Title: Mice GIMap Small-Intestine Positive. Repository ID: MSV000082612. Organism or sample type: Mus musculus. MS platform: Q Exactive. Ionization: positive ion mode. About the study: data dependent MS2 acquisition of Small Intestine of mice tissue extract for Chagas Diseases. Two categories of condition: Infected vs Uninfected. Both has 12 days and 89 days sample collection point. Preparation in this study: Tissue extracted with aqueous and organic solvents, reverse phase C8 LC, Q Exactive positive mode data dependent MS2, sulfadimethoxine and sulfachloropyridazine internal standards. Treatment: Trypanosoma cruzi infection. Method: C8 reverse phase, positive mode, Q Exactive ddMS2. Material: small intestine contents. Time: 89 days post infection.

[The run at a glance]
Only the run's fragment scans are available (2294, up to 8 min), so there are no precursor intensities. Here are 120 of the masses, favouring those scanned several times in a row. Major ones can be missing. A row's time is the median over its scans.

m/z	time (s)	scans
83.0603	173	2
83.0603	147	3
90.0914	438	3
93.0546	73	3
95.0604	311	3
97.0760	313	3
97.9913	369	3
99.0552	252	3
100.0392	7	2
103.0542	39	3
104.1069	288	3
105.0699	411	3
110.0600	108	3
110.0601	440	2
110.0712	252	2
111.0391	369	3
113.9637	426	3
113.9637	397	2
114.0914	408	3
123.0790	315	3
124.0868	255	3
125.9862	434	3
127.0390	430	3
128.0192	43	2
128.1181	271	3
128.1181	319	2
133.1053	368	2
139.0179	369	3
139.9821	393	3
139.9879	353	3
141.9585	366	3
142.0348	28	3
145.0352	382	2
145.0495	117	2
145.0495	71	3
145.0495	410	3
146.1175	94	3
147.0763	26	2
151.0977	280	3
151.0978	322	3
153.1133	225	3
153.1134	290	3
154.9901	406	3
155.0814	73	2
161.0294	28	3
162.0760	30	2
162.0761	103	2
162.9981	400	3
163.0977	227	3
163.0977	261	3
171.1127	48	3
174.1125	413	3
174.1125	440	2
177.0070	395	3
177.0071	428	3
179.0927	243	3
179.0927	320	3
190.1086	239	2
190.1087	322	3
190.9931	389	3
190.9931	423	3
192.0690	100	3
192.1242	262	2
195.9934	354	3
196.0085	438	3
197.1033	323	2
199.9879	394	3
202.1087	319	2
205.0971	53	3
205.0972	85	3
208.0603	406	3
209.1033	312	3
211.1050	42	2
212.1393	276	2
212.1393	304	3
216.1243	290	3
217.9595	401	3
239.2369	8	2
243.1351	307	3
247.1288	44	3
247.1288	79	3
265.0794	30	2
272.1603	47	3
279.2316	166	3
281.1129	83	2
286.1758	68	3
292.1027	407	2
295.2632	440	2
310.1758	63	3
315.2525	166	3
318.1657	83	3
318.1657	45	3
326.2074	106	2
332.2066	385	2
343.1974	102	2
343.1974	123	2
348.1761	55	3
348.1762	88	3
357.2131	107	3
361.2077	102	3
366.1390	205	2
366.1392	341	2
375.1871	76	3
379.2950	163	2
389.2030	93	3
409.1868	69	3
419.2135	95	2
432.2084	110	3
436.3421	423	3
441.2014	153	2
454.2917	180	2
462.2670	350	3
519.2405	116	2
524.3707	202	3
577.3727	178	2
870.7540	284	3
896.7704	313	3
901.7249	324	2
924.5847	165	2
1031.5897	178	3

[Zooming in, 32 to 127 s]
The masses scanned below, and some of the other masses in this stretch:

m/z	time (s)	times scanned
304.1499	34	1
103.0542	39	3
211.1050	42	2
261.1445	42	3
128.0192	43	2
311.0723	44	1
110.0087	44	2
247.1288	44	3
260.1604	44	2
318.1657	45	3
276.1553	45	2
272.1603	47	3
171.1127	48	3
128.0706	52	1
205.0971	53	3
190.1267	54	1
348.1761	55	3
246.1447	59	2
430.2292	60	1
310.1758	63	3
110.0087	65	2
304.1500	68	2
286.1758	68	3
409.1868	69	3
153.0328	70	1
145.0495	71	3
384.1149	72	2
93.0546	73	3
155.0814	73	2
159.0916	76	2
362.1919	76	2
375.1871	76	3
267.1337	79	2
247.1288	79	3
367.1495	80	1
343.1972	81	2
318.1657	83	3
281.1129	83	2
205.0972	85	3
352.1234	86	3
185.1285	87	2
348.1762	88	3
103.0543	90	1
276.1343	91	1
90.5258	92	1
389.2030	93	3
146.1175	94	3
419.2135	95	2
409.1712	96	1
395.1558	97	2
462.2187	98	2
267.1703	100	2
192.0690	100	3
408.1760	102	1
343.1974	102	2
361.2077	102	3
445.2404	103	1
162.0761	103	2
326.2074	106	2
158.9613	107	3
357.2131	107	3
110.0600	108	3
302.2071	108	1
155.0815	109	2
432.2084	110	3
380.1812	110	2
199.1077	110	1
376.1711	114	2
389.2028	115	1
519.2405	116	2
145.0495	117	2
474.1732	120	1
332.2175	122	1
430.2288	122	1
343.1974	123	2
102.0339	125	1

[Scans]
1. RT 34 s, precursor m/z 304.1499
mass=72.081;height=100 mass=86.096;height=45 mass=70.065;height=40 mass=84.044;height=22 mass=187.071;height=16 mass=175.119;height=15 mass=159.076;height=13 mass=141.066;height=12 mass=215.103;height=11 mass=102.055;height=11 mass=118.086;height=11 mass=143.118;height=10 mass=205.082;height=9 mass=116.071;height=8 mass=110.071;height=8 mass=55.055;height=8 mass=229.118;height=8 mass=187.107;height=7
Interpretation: Likely formula C12H21N3O6 ([M+H]+, ion C12H22N3O6+).
Peak assignments:
229.118 C10H17N2O4+ (loss of C2H5NO2)
215.103 C9H15N2O4+ (loss of C3H7NO2)
205.082 C7H13N2O5+ (loss of C5H9NO)
187.107 C8H15N2O3+ (loss of C4H7NO3)
187.071 C7H11N2O4+ (loss of C5H11NO2)
159.076 C6H11N2O3+ (loss of C6H11NO3)
143.118 C7H15N2O+ (loss of C5H7NO5)
141.066 C6H9N2O2+ (loss of C6H13NO4)
118.086 C5H12NO2+ (loss of C7H10N2O4)
116.071 C5H10NO2+ (loss of C7H12N2O4)
110.071 C5H8N3+ (loss of C7H14O6)
102.055 C4H8NO2+
86.096 C5H12N+
84.044 C4H6NO+
72.081 C4H10N+
70.065 C4H8N+
55.055 C4H7+

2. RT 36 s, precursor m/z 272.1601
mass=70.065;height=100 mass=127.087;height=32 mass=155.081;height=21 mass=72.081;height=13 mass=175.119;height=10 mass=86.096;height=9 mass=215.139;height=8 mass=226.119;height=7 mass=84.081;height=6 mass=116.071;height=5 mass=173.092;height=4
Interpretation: Likely formula C12H21N3O4 ([M+H]+, ion C12H22N3O4+).
Peak assignments:
226.119 C10H16N3O3+ (loss of C2H6O)
215.139 C10H19N2O3+ (loss of C2H3NO)
173.092 C7H13N2O3+ (loss of C5H9NO)
155.081 C7H11N2O2+ (loss of C5H11NO2)
127.087 C6H11N2O+ (loss of C6H11NO3)
116.071 C5H10NO2+ (loss of C7H12N2O2)
86.096 C5H12N+ (loss of C7H10N2O4)
84.081 C5H10N+ (loss of C7H12N2O4)
72.081 C4H10N+
70.065 C4H8N+

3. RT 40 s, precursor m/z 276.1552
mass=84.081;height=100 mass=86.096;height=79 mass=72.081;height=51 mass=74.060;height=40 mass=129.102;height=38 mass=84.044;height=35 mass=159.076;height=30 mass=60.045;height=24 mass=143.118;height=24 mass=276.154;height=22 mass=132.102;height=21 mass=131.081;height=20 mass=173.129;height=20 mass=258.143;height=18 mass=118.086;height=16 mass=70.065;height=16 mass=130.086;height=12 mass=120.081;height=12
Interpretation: Likely formula C11H21N3O5 ([M+H]+, ion C11H22N3O5+). Class: Carboxylic acids and derivatives.
Peak assignments:
276.154 C11H22N3O5+ precursor
173.129 C8H17N2O2+ (loss of C3H5NO3)
159.076 C6H11N2O3+ (loss of C5H11NO2)
143.118 C7H15N2O+ (loss of C4H7NO4)
132.102 C6H14NO2+ (loss of C5H8N2O3)
131.081 C5H11N2O2+ (loss of C6H11NO3)
130.086 C6H12NO2+ (loss of C5H10N2O3)
129.102 C6H13N2O+ (loss of C5H9NO4)
120.081 C8H10N+
118.086 C5H12NO2+ (loss of C6H10N2O3)
86.096 C5H12N+ (loss of C6H10N2O5)
84.081 C5H10N+ (loss of C6H12N2O5)
84.044 C4H6NO+ (loss of C7H16N2O4)
74.060 C3H8NO+
72.081 C4H10N+
70.065 C4H8N+
60.045 C2H6NO+

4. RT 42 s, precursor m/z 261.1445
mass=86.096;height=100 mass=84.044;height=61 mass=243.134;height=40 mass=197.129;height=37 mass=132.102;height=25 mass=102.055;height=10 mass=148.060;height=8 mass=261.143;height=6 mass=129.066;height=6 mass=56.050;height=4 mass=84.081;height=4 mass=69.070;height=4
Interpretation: Likely formula C11H20N2O5 ([M+H]+, ion C11H21N2O5+).
Chance of each structure for C11H20N2O5 [M+H]+:
glutamylisoleucine, CCC(C)C(NC(=O)C(N)CCC(=O)O)C(=O)O: 0.43
Glu-Leu, CC(C)CC(NC(=O)C(N)CCC(=O)O)C(=O)O: 0.03
gamma-Glu-Ile, CCC(C)C(NC(=O)CCC(N)C(=O)O)C(=O)O: 0.03
something else: 0.51
Peak assignments:
261.143 C11H21N2O5+ precursor
243.134 C11H19N2O4+ (loss of H2O)
197.129 C10H17N2O2+ (loss of CH2O2 + H2O)
148.060 C5H10NO4+ (loss of C6H11NO)
132.102 C6H14NO2+ (loss of C5H7NO3)
129.066 C5H9N2O2+ (loss of C6H12O3)
102.055 C4H8NO2+ (loss of C7H13NO3)
86.096 C5H12N+ (loss of C6H9NO5)
84.081 C5H10N+ (loss of C6H11NO5)
84.044 C4H6NO+ (loss of C7H15NO4)
69.070 C5H9+ (loss of C6H12N2O5)
56.050 C3H6N+

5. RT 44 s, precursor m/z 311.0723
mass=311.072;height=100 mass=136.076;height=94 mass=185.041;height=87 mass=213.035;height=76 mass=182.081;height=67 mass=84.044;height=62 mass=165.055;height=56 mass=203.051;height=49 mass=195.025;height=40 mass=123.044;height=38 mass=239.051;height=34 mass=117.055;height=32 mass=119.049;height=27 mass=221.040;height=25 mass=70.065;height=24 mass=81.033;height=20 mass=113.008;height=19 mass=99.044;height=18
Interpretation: Ion C9H15N2O10+; neutral C9H14N2O10, RDBE 4; structure open.
Peak assignments:
311.072 C9H15N2O10+ precursor
239.051 C6H11N2O8+ (loss of C3H4O2)
221.040 C6H9N2O7+ (loss of C3H6O3)
213.035 C4H9N2O8+ (loss of C5H6O2)
203.051 C3H11N2O8+ (loss of C6H4O2)
195.025 C4H7N2O7+ (loss of C5H8O3)
185.041 C3H9N2O7+ (loss of C6H6O3)
136.076 C8H10NO+ (loss of CH5NO9)
123.044 C7H7O2+ (loss of C2H8N2O8)
119.049 C8H7O+
117.055 C5H9O3+ (loss of C4H6N2O7)
99.044 C5H7O2+
84.044 C4H6NO+
81.033 C5H5O+
70.065 C4H8N+

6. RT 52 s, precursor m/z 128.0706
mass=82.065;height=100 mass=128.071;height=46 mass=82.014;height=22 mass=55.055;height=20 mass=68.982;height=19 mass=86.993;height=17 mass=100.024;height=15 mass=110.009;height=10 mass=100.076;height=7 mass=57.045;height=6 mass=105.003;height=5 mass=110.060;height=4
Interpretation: Likely formula C6H9NO2 ([M+H]+, ion C6H10NO2+).
Chance of each structure for C6H9NO2 [M+H]+:
2,3,4,5-tetrahydropyridine-2-carboxylic acid, O=C(O)C1CCCC=N1: 0.15
something else: 0.85
Peak assignments:
128.071 C6H10NO2+ precursor
110.060 C6H8NO+ (loss of H2O)
100.076 C5H10NO+ (loss of CO)
82.065 C5H8N+ (loss of CH2O2)
55.055 C4H7+ (loss of C2H3NO2)

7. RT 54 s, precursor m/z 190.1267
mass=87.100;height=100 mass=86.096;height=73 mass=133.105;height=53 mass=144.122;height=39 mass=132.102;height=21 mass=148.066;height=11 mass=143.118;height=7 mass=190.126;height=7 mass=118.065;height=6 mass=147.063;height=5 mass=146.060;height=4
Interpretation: Composition C8H17N2O3+; not identified further. What was isolated is the M+1 isotope of that ion.

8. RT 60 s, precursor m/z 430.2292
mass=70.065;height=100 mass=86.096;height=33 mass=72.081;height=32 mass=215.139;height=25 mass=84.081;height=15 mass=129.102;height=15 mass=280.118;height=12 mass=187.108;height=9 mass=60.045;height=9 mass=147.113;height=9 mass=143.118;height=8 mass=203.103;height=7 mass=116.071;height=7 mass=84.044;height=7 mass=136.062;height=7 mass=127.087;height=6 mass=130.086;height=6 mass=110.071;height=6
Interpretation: Best ion formula, uncertain: C18H32N5O7+.
Peak assignments:
280.118 C14H18NO5+ (loss of C4H14N4O2)
215.139 C10H19N2O3+
203.103 C8H15N2O4+
187.108 C8H15N2O3+
147.113 C6H15N2O2+
143.118 C7H15N2O+
136.062 C5H6N5+
130.086 C6H12NO2+
129.102 C6H13N2O+
127.087 C6H11N2O+
116.071 C5H10NO2+
110.071 C5H8N3+
86.096 C5H12N+
84.081 C5H10N+
84.044 C4H6NO+
72.081 C4H10N+
70.065 C4H8N+
60.045 C2H6NO+

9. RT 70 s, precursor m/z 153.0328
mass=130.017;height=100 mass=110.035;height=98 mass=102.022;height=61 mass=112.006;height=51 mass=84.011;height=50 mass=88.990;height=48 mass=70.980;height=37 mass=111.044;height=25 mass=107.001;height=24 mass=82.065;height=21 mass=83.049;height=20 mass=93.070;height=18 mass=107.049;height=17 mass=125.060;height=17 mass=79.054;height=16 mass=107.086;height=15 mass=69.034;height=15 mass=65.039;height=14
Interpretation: Likely magnesium adduct ion: MgC5H9N2S+.

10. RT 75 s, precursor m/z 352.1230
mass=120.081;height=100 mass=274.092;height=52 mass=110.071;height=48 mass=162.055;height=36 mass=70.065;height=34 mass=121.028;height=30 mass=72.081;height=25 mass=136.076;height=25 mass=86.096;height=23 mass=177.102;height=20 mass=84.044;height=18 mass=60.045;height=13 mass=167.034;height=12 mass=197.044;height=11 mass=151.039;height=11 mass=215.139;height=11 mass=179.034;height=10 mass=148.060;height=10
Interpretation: Best ion formula, uncertain: C13H22NO10+.
Chance of each structure for C13H21NO10 [M+H]+:
N-Acetyl-9-O-acetylneuraminic acid, CC(=O)NC1C(O)CC(O)(C(=O)O)OC1C(O)C(O)COC(C)=O: 0.18
7-O-Acetyl-N-acetylneuraminic acid, CC(=O)NC1C(O)CC(O)(C(=O)O)OC1C(OC(C)=O)C(O)CO: 0.08
CC(=O)NC1C(OC(C)=O)CC(O)(C(=O)O)OC1C(O)C(O)CO: 0.07
CC(=O)NC1C(O)CC(OC(C)=O)(C(=O)O)OC1C(O)C(O)CO: 0.04
something else: 0.63
Peak assignments:
274.092 C11H16NO7+ (loss of C2H6O3)
179.034 C9H7O4+
167.034 C8H7O4+
162.055 C9H8NO2+
151.039 C8H7O3+
148.060 C5H10NO4+
136.076 C8H10NO+
121.028 C7H5O2+
120.081 C8H10N+
86.096 C5H12N+
84.044 C4H6NO+
72.081 C4H10N+
70.065 C4H8N+
60.045 C2H6NO+

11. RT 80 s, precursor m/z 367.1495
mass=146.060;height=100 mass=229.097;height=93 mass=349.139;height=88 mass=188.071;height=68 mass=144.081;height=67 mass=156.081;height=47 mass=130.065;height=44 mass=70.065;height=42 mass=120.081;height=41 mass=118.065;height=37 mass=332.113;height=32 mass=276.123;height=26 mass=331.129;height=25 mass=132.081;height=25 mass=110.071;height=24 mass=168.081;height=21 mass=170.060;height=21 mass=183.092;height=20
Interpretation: Tentatively 1-beta-D-Glucopyranosyl-L-tryptophan, NC(Cc1cn(C2OC(CO)C(O)C(O)C2O)c2ccccc12)C(=O)O (C17H22N2O7, [M+H]+).
Chance of each structure for C17H22N2O7 [M+H]+:
1-beta-D-Glucopyranosyl-L-tryptophan, NC(Cc1cn(C2OC(CO)C(O)C(O)C2O)c2ccccc12)C(=O)O: 0.67
Tryptophan 2-C-mannoside, NC(Cc1c(C2OC(CO)C(O)C(O)C2O)[nH]c2ccccc12)C(=O)O: 0.09
something else: 0.24
Peak assignments:
349.139 C17H21N2O6+ (loss of H2O)
332.113 C17H18NO6+ (loss of H2O + NH3)
331.129 C17H19N2O5+ (loss of 2 H2O)
276.123 C15H18NO4+ (loss of C2H5NO3)
229.097 C13H13N2O2+ (loss of C4H10O5)
188.071 C11H10NO2+ (loss of C6H13NO5)
183.092 C12H11N2+ (loss of C5H12O7)
170.060 C11H8NO+ (loss of C6H15NO6)
168.081 C12H10N+ (loss of C5H13NO7)
156.081 C11H10N+
146.060 C9H8NO+
144.081 C10H10N+
132.081 C9H10N+
130.065 C9H8N+
120.081 C8H10N+
118.065 C8H8N+
70.065 C4H8N+

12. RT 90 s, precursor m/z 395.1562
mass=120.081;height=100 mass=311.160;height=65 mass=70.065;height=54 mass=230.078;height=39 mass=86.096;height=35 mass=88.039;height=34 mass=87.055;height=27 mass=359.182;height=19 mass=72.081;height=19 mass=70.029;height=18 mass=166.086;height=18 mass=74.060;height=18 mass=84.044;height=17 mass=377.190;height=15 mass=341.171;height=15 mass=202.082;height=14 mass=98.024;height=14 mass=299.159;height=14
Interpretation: Tentatively Asn-Asp-Phe, NC(=O)CC(N)C(=O)NC(CC(=O)O)C(=O)NC(Cc1ccccc1)C(=O)O or a related isomer (C17H22N4O7, [M+H]+).
Peak assignments:
311.160 C15H23N2O5+ (loss of C2N2O2)
299.159 C14H23N2O5+ (loss of C3N2O2)
230.078 C8H12N3O5+ (loss of C9H11NO2)
202.082 C7H12N3O4+ (loss of C10H11NO3)
166.086 C9H12NO2+
120.081 C8H10N+
98.024 C4H4NO2+
88.039 C3H6NO2+
87.055 C3H7N2O+
86.096 C5H12N+
84.044 C4H6NO+
74.060 C3H8NO+
72.081 C4H10N+
70.065 C4H8N+
70.029 C3H4NO+

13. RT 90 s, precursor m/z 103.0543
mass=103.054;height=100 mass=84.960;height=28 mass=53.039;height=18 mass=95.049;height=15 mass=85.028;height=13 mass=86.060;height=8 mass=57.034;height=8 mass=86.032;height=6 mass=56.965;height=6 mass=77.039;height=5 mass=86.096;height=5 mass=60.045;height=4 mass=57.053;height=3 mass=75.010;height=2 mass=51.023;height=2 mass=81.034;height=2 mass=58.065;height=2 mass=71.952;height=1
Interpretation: Low-mass fragments fit 77.039 C6H5+, 51.023 C4H3+.

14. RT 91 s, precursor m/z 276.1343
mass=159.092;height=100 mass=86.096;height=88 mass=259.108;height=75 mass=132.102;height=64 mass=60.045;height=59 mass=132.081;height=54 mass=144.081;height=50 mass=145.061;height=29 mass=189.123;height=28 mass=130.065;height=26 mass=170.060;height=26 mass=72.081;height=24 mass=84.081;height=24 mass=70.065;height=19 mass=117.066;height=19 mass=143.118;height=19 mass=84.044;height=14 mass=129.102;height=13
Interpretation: [M+H]+ of C14H17N3O3; probably tryptophylalanine, CC(NC(=O)C(N)Cc1c[nH]c2ccccc12)C(=O)O or a near isomer. Class: Carboxylic acids and derivatives.
Peak assignments:
259.108 C14H15N2O3+ (loss of NH3)
170.060 C11H8NO+ (loss of C3H10N2O2)
159.092 C10H11N2+ (loss of C4H7NO3)
145.061 C5H9N2O3+ (loss of C9H9N)
144.081 C10H10N+ (loss of C4H8N2O3)
132.102 C6H14NO2+ (loss of C8H4N2O)
132.081 C9H10N+ (loss of C5H8N2O3)
130.065 C9H8N+ (loss of C5H10N2O3)
129.102 C6H13N2O+ (loss of C8H5NO2)
117.066 C4H9N2O2+ (loss of C10H9NO)
86.096 C5H12N+ (loss of C9H6N2O3)
84.081 C5H10N+ (loss of C9H8N2O3)
84.044 C4H6NO+ (loss of C10H12N2O2)
72.081 C4H10N+
70.065 C4H8N+
60.045 C2H6NO+

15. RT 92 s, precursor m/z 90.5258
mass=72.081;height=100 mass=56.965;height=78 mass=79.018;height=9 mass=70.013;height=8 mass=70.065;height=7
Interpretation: Unknown.

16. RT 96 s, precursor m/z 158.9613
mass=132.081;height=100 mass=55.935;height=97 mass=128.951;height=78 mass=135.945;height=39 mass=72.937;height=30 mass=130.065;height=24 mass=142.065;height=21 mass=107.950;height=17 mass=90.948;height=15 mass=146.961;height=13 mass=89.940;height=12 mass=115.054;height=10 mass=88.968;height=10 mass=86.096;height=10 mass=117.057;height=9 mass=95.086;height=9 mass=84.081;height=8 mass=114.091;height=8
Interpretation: Likely salt cluster ion.

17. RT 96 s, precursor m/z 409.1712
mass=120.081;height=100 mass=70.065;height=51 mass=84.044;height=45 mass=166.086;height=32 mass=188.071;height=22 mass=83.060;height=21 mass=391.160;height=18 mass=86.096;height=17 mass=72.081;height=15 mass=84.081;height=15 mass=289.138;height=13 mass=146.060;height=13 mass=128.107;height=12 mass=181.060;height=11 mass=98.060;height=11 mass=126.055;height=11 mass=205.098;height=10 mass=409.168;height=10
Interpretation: Tentatively Gln-Asp-Phe, NC(=O)CCC(N)C(=O)NC(CC(=O)O)C(=O)NC(Cc1ccccc1)C(=O)O or a related isomer (C18H24N4O7, [M+H]+). Class: Polypeptides.
Peak assignments:
409.168 C18H25N4O7+ precursor
391.160 C18H23N4O6+ (loss of H2O)
205.098 C11H13N2O2+
188.071 C11H10NO2+
181.060 C8H9N2O3+
166.086 C9H12NO2+
146.060 C9H8NO+
128.107 C7H14NO+
126.055 C6H8NO2+
120.081 C8H10N+
98.060 C5H8NO+
86.096 C5H12N+
84.081 C5H10N+
84.044 C4H6NO+
83.060 C4H7N2+
72.081 C4H10N+
70.065 C4H8N+

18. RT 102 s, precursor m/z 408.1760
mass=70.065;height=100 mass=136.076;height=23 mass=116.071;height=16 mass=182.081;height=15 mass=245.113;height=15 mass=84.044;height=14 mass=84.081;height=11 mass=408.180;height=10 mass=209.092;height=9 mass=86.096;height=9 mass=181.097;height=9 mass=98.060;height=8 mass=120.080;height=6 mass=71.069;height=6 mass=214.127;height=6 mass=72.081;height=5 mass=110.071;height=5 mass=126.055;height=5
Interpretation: Tentatively Glu-Pro-Tyr, NC(CCC(=O)O)C(=O)N1CCCC1C(=O)NC(Cc1ccc(O)cc1)C(=O)O or a related isomer (C19H25N3O7, [M+H]+).
Peak assignments:
408.180 C19H26N3O7+ precursor
245.113 C10H17N2O5+ (loss of C9H9NO2)
209.092 C10H13N2O3+ (loss of C9H13NO4)
182.081 C9H12NO3+
181.097 C9H13N2O2+
136.076 C8H10NO+
126.055 C6H8NO2+
120.080 C8H10N+
116.071 C5H10NO2+
110.071 C5H8N3+
98.060 C5H8NO+
86.096 C5H12N+
84.081 C5H10N+
84.044 C4H6NO+
72.081 C4H10N+
70.065 C4H8N+

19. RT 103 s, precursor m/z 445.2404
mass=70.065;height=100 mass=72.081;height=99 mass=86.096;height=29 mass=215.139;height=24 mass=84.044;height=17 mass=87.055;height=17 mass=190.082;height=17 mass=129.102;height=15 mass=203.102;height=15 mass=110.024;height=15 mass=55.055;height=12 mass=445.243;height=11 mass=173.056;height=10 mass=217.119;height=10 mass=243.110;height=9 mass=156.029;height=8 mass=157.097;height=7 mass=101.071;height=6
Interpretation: Likely formula C18H32N6O7 ([M+H]+, ion C18H33N6O7+).
Peak assignments:
445.243 C18H33N6O7+ precursor
215.139 C10H19N2O3+
203.102 C8H15N2O4+
190.082 C6H12N3O4+
173.056 C6H9N2O4+
157.097 C7H13N2O2+
156.029 C6H6NO4+
129.102 C6H13N2O+
110.024 C5H4NO2+
101.071 C4H9N2O+
87.055 C3H7N2O+
86.096 C5H12N+
84.044 C4H6NO+
72.081 C4H10N+
70.065 C4H8N+
55.055 C4H7+

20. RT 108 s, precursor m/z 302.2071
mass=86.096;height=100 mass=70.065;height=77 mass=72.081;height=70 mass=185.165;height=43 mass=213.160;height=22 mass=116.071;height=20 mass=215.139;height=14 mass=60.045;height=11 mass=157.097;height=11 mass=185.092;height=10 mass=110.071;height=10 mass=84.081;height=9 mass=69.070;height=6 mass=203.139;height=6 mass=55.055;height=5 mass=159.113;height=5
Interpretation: Tentatively Ile-Val-Ala, CCC(C)C(N)C(=O)NC(C(=O)NC(C)C(=O)O)C(C)C or a related isomer (C14H27N3O4, [M+H]+).
Chance of each structure for C14H27N3O4 [M+H]+:
Ile-Val-Ala, CCC(C)C(N)C(=O)NC(C(=O)NC(C)C(=O)O)C(C)C: 0.24
Val-Ile-Ala, CCC(C)C(NC(=O)C(N)C(C)C)C(=O)NC(C)C(=O)O: 0.04
Leu-Val-Ala, CC(C)CC(N)C(=O)NC(C(=O)NC(C)C(=O)O)C(C)C: 0.03
something else: 0.69
Peak assignments:
215.139 C10H19N2O3+ (loss of C4H9NO)
213.160 C11H21N2O2+ (loss of C3H7NO2)
203.139 C9H19N2O3+ (loss of C5H9NO)
185.165 C10H21N2O+ (loss of C4H7NO3)
185.092 C8H13N2O3+ (loss of C6H15NO)
159.113 C7H15N2O2+ (loss of C7H13NO2)
157.097 C7H13N2O2+ (loss of C7H15NO2)
116.071 C5H10NO2+ (loss of C9H18N2O2)
110.071 C5H8N3+ (loss of C9H20O4)
86.096 C5H12N+
84.081 C5H10N+
72.081 C4H10N+
70.065 C4H8N+
69.070 C5H9+
60.045 C2H6NO+
55.055 C4H7+

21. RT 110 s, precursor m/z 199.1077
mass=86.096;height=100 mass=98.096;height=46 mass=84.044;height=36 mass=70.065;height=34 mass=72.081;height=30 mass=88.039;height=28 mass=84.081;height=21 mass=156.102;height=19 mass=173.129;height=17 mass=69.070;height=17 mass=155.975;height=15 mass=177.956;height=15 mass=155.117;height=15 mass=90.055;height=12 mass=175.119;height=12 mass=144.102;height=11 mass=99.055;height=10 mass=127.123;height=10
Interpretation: Best ion formula, uncertain: C9H15N2O3+.
Peak assignments:
156.102 C8H14NO2+ (loss of HNCO)
155.117 C8H15N2O+ (loss of CO2)
144.102 C7H14NO2+ (loss of C2HNO)
127.123 C7H15N2+ (loss of C2O3)
99.055 C4H7N2O+ (loss of C5H8O2)
98.096 C6H12N+ (loss of C3H3NO3)
90.055 C3H8NO2+ (loss of C6H7NO)
88.039 C3H6NO2+ (loss of C6H9NO)
86.096 C5H12N+ (loss of C4H3NO3)
84.081 C5H10N+ (loss of C4H5NO3)
84.044 C4H6NO+ (loss of C5H9NO2)
72.081 C4H10N+ (loss of C5H5NO3)
70.065 C4H8N+ (loss of C5H7NO3)
69.070 C5H9+ (loss of C4H6N2O3)

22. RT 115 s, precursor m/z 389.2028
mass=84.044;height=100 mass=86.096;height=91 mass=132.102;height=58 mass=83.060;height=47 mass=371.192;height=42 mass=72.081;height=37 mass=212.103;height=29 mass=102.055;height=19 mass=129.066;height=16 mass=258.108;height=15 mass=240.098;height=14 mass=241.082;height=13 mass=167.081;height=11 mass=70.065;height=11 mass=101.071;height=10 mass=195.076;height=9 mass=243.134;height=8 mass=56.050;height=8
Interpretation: Tentatively Gln-Glu-Leu, CC(C)CC(NC(=O)C(CCC(=O)O)NC(=O)C(N)CCC(N)=O)C(=O)O or a related isomer (C16H28N4O7, [M+H]+).
Chance of each structure for C16H28N4O7 [M+H]+:
Gln-Glu-Leu, CC(C)CC(NC(=O)C(CCC(=O)O)NC(=O)C(N)CCC(N)=O)C(=O)O: 0.34
Gln-Glu-Ile, CCC(C)C(NC(=O)C(CCC(=O)O)NC(=O)C(N)CCC(N)=O)C(=O)O: 0.09
Glu-Gln-Leu, CC(C)CC(NC(=O)C(CCC(N)=O)NC(=O)C(N)CCC(=O)O)C(=O)O: 0.08
something else: 0.49
Peak assignments:
371.192 C16H27N4O6+ (loss of H2O)
258.108 C10H16N3O5+ (loss of C6H13NO2)
243.134 C11H19N2O4+ (loss of C5H10N2O3)
241.082 C10H13N2O5+ (loss of C6H16N2O2)
240.098 C10H14N3O4+ (loss of C6H15NO3)
212.103 C9H14N3O3+ (loss of C7H15NO4)
195.076 C9H11N2O3+ (loss of C7H18N2O4)
167.081 C8H11N2O2+
132.102 C6H14NO2+
129.066 C5H9N2O2+
102.055 C4H8NO2+
101.071 C4H9N2O+
86.096 C5H12N+
84.044 C4H6NO+
83.060 C4H7N2+
72.081 C4H10N+
70.065 C4H8N+
56.050 C3H6N+

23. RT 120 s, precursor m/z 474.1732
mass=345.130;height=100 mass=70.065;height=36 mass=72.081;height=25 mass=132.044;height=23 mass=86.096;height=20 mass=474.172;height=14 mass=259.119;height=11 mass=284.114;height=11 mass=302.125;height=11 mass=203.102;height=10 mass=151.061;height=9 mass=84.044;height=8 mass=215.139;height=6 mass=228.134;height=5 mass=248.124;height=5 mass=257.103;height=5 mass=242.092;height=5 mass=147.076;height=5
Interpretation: Likely formula C20H23N7O7 ([M+H]+, ion C20H24N7O7+).
Chance of each structure for C20H23N7O7 [M+H]+:
Folinic acid, Nc1nc(=O)c2c([nH]1)NCC(CNc1ccc(C(=O)NC(CCC(=O)O)C(=O)O)cc1)N2C=O: 0.31
CN1C(=O)c2nc(N)nc(=O)n2CC1CNc1ccc(C(=O)NC(CCC(=O)O)C(=O)O)cc1: 0.17
Nc1nc(O)c2c(n1)NC(CNc1ccc(C(=O)NC(CCC(=O)O)C(=O)O)cc1)CN2C=O: 0.07
10-Formyltetrahydrofolate, Nc1nc2c(c(=O)[nH]1)NC(CN(C=O)c1ccc(C(=O)NC(CCC(=O)O)C(=O)O)cc1)CN2: 0.04
CN(c1ccc(C(=O)NC(CCC(=O)O)C(=O)O)cc1)C1CNc2nc(N)[nH]c(=O)c2N1C=O: 0.04
something else: 0.37
Peak assignments:
474.172 C20H24N7O7+ precursor
345.130 C15H17N6O4+ (loss of C5H7NO3)
302.125 C14H16N5O3+ (loss of C6H8N2O4)
284.114 C14H14N5O2+ (loss of C6H10N2O5)
259.119 C13H15N4O2+
248.124 C9H18N3O5+
242.092 C13H12N3O2+
228.134 C10H18N3O3+
215.139 C10H19N2O3+
203.102 C8H15N2O4+
151.061 C6H7N4O+
147.076 C5H11N2O3+
132.044 C8H6NO+
86.096 C5H12N+
84.044 C4H6NO+
72.081 C4H10N+
70.065 C4H8N+

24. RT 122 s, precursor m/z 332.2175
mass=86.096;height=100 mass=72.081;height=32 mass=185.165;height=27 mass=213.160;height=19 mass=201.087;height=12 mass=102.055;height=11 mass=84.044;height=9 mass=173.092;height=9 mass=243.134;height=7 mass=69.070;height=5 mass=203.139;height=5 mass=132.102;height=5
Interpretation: Likely formula C15H29N3O5 ([M+H]+, ion C15H30N3O5+).
Chance of each structure for C15H29N3O5 [M+H]+:
Ile-Ile-Ser, CCC(C)C(N)C(=O)NC(C(=O)NC(CO)C(=O)O)C(C)CC: 0.09
Ile-Leu-Ser, CCC(C)C(N)C(=O)NC(CC(C)C)C(=O)NC(CO)C(=O)O: 0.08
Leu-Ile-Ser, CCC(C)C(NC(=O)C(N)CC(C)C)C(=O)NC(CO)C(=O)O: 0.07
Leu-Leu-Ser, CC(C)CC(N)C(=O)NC(CC(C)C)C(=O)NC(CO)C(=O)O: 0.05
something else: 0.71
Peak assignments:
243.134 C11H19N2O4+ (loss of C4H11NO)
213.160 C11H21N2O2+ (loss of C4H9NO3)
203.139 C9H19N2O3+ (loss of C6H11NO2)
201.087 C8H13N2O4+ (loss of C7H17NO)
185.165 C10H21N2O+ (loss of C5H9NO4)
173.092 C7H13N2O3+ (loss of C8H17NO2)
132.102 C6H14NO2+
102.055 C4H8NO2+
86.096 C5H12N+
84.044 C4H6NO+
72.081 C4H10N+
69.070 C5H9+

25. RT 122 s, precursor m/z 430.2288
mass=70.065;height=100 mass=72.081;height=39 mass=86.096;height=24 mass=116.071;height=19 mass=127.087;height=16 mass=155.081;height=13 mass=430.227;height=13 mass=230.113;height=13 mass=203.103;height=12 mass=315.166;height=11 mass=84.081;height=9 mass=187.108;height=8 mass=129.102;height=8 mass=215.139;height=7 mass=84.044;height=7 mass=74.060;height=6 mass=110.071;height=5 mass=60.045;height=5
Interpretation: Best ion formula, uncertain: C18H32N5O7+.
Peak assignments:
430.227 C18H32N5O7+ precursor
315.166 C13H23N4O5+ (loss of C5H9NO2)
230.113 C9H16N3O4+
215.139 C10H19N2O3+
203.103 C8H15N2O4+
187.108 C8H15N2O3+
155.081 C7H11N2O2+
129.102 C6H13N2O+
127.087 C6H11N2O+
116.071 C5H10NO2+
110.071 C5H8N3+
86.096 C5H12N+
84.081 C5H10N+
84.044 C4H6NO+
74.060 C3H8NO+
72.081 C4H10N+
70.065 C4H8N+
60.045 C2H6NO+

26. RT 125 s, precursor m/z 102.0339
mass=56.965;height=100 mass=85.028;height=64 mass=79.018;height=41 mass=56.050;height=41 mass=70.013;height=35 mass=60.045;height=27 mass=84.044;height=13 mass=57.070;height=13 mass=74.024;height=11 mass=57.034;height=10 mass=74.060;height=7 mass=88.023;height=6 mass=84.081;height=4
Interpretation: Unassigned.

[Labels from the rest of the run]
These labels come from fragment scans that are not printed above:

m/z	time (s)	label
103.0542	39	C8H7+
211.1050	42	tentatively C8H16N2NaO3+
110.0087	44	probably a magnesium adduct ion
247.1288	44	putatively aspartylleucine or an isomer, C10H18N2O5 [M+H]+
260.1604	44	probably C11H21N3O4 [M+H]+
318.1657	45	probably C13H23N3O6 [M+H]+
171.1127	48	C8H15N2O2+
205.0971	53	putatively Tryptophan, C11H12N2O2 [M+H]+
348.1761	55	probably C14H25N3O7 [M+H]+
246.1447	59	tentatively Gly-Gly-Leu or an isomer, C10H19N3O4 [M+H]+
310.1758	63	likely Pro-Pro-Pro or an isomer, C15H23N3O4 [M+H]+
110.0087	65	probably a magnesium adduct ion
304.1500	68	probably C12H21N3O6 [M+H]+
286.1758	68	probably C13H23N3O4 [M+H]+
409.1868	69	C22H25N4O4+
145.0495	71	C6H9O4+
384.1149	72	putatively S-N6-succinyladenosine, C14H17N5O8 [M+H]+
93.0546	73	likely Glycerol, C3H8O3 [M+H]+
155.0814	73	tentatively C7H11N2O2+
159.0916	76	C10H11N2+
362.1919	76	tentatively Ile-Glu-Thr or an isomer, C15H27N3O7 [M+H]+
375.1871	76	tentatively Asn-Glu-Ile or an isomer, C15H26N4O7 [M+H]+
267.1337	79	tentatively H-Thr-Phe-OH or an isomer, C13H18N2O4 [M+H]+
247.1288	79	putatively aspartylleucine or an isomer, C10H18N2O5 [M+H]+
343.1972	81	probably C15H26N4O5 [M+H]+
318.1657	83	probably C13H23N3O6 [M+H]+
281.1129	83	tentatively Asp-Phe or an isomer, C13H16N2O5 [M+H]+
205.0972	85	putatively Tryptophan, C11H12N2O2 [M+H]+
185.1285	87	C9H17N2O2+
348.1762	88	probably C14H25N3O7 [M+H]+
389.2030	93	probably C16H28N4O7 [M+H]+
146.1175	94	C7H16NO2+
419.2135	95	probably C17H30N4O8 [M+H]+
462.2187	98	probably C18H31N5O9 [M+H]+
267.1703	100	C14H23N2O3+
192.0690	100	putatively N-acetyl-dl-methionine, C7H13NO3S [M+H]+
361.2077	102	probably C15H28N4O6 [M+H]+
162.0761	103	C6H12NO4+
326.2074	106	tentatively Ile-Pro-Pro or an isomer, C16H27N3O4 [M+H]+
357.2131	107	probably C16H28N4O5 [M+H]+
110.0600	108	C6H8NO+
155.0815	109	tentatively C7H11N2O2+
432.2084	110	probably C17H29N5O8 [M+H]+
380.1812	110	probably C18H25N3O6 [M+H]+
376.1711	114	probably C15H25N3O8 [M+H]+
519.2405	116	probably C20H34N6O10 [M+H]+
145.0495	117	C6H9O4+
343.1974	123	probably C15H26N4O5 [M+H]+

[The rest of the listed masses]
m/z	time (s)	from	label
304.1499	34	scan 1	probably C12H21N3O6 [M+H]+
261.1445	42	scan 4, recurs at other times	probably C11H20N2O5 [M+H]+ (perhaps background, or a peak's tail)
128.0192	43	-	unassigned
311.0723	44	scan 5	C9H15N2O10+
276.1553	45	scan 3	probably C11H21N3O5 [M+H]+
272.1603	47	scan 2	probably C12H21N3O4 [M+H]+
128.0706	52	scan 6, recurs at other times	probably C6H9NO2 [M+H]+ (perhaps background, or a peak's tail)
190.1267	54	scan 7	perhaps an isotope peak of C8H17N2O3+
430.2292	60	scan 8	tentatively C18H32N5O7+
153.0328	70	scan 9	probably a magnesium adduct ion
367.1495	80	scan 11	tentatively 1-beta-D-Glucopyranosyl-L-tryptophan, C17H22N2O7 [M+H]+
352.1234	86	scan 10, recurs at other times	tentatively C13H22NO10+ (perhaps background, or a peak's tail)
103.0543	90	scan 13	unassigned
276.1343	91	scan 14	likely tryptophylalanine or an isomer, C14H17N3O3 [M+H]+
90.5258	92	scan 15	unassigned
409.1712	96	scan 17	tentatively Gln-Asp-Phe or an isomer, C18H24N4O7 [M+H]+
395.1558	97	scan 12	tentatively Asn-Asp-Phe or an isomer, C17H22N4O7 [M+H]+
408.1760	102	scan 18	tentatively Glu-Pro-Tyr or an isomer, C19H25N3O7 [M+H]+
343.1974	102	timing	probably [M+H-H2O]+ of the molecule that gives 361.2077 (C15H28N4O6)
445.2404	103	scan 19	probably C18H32N6O7 [M+H]+
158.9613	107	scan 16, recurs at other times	probably a salt cluster ion (perhaps background, or a peak's tail)
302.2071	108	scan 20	tentatively Ile-Val-Ala or an isomer, C14H27N3O4 [M+H]+
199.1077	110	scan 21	tentatively C9H15N2O3+
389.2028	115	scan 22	tentatively Gln-Glu-Leu or an isomer, C16H28N4O7 [M+H]+
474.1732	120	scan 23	probably C20H23N7O7 [M+H]+
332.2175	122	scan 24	probably C15H29N3O5 [M+H]+
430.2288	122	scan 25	tentatively C18H32N5O7+
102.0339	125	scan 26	unassigned

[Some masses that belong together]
- At 102 s, 2 masses probably come from one molecule, C15H28N4O6: 361.2077 [M+H]+ and 343.1974 [M+H-H2O]+.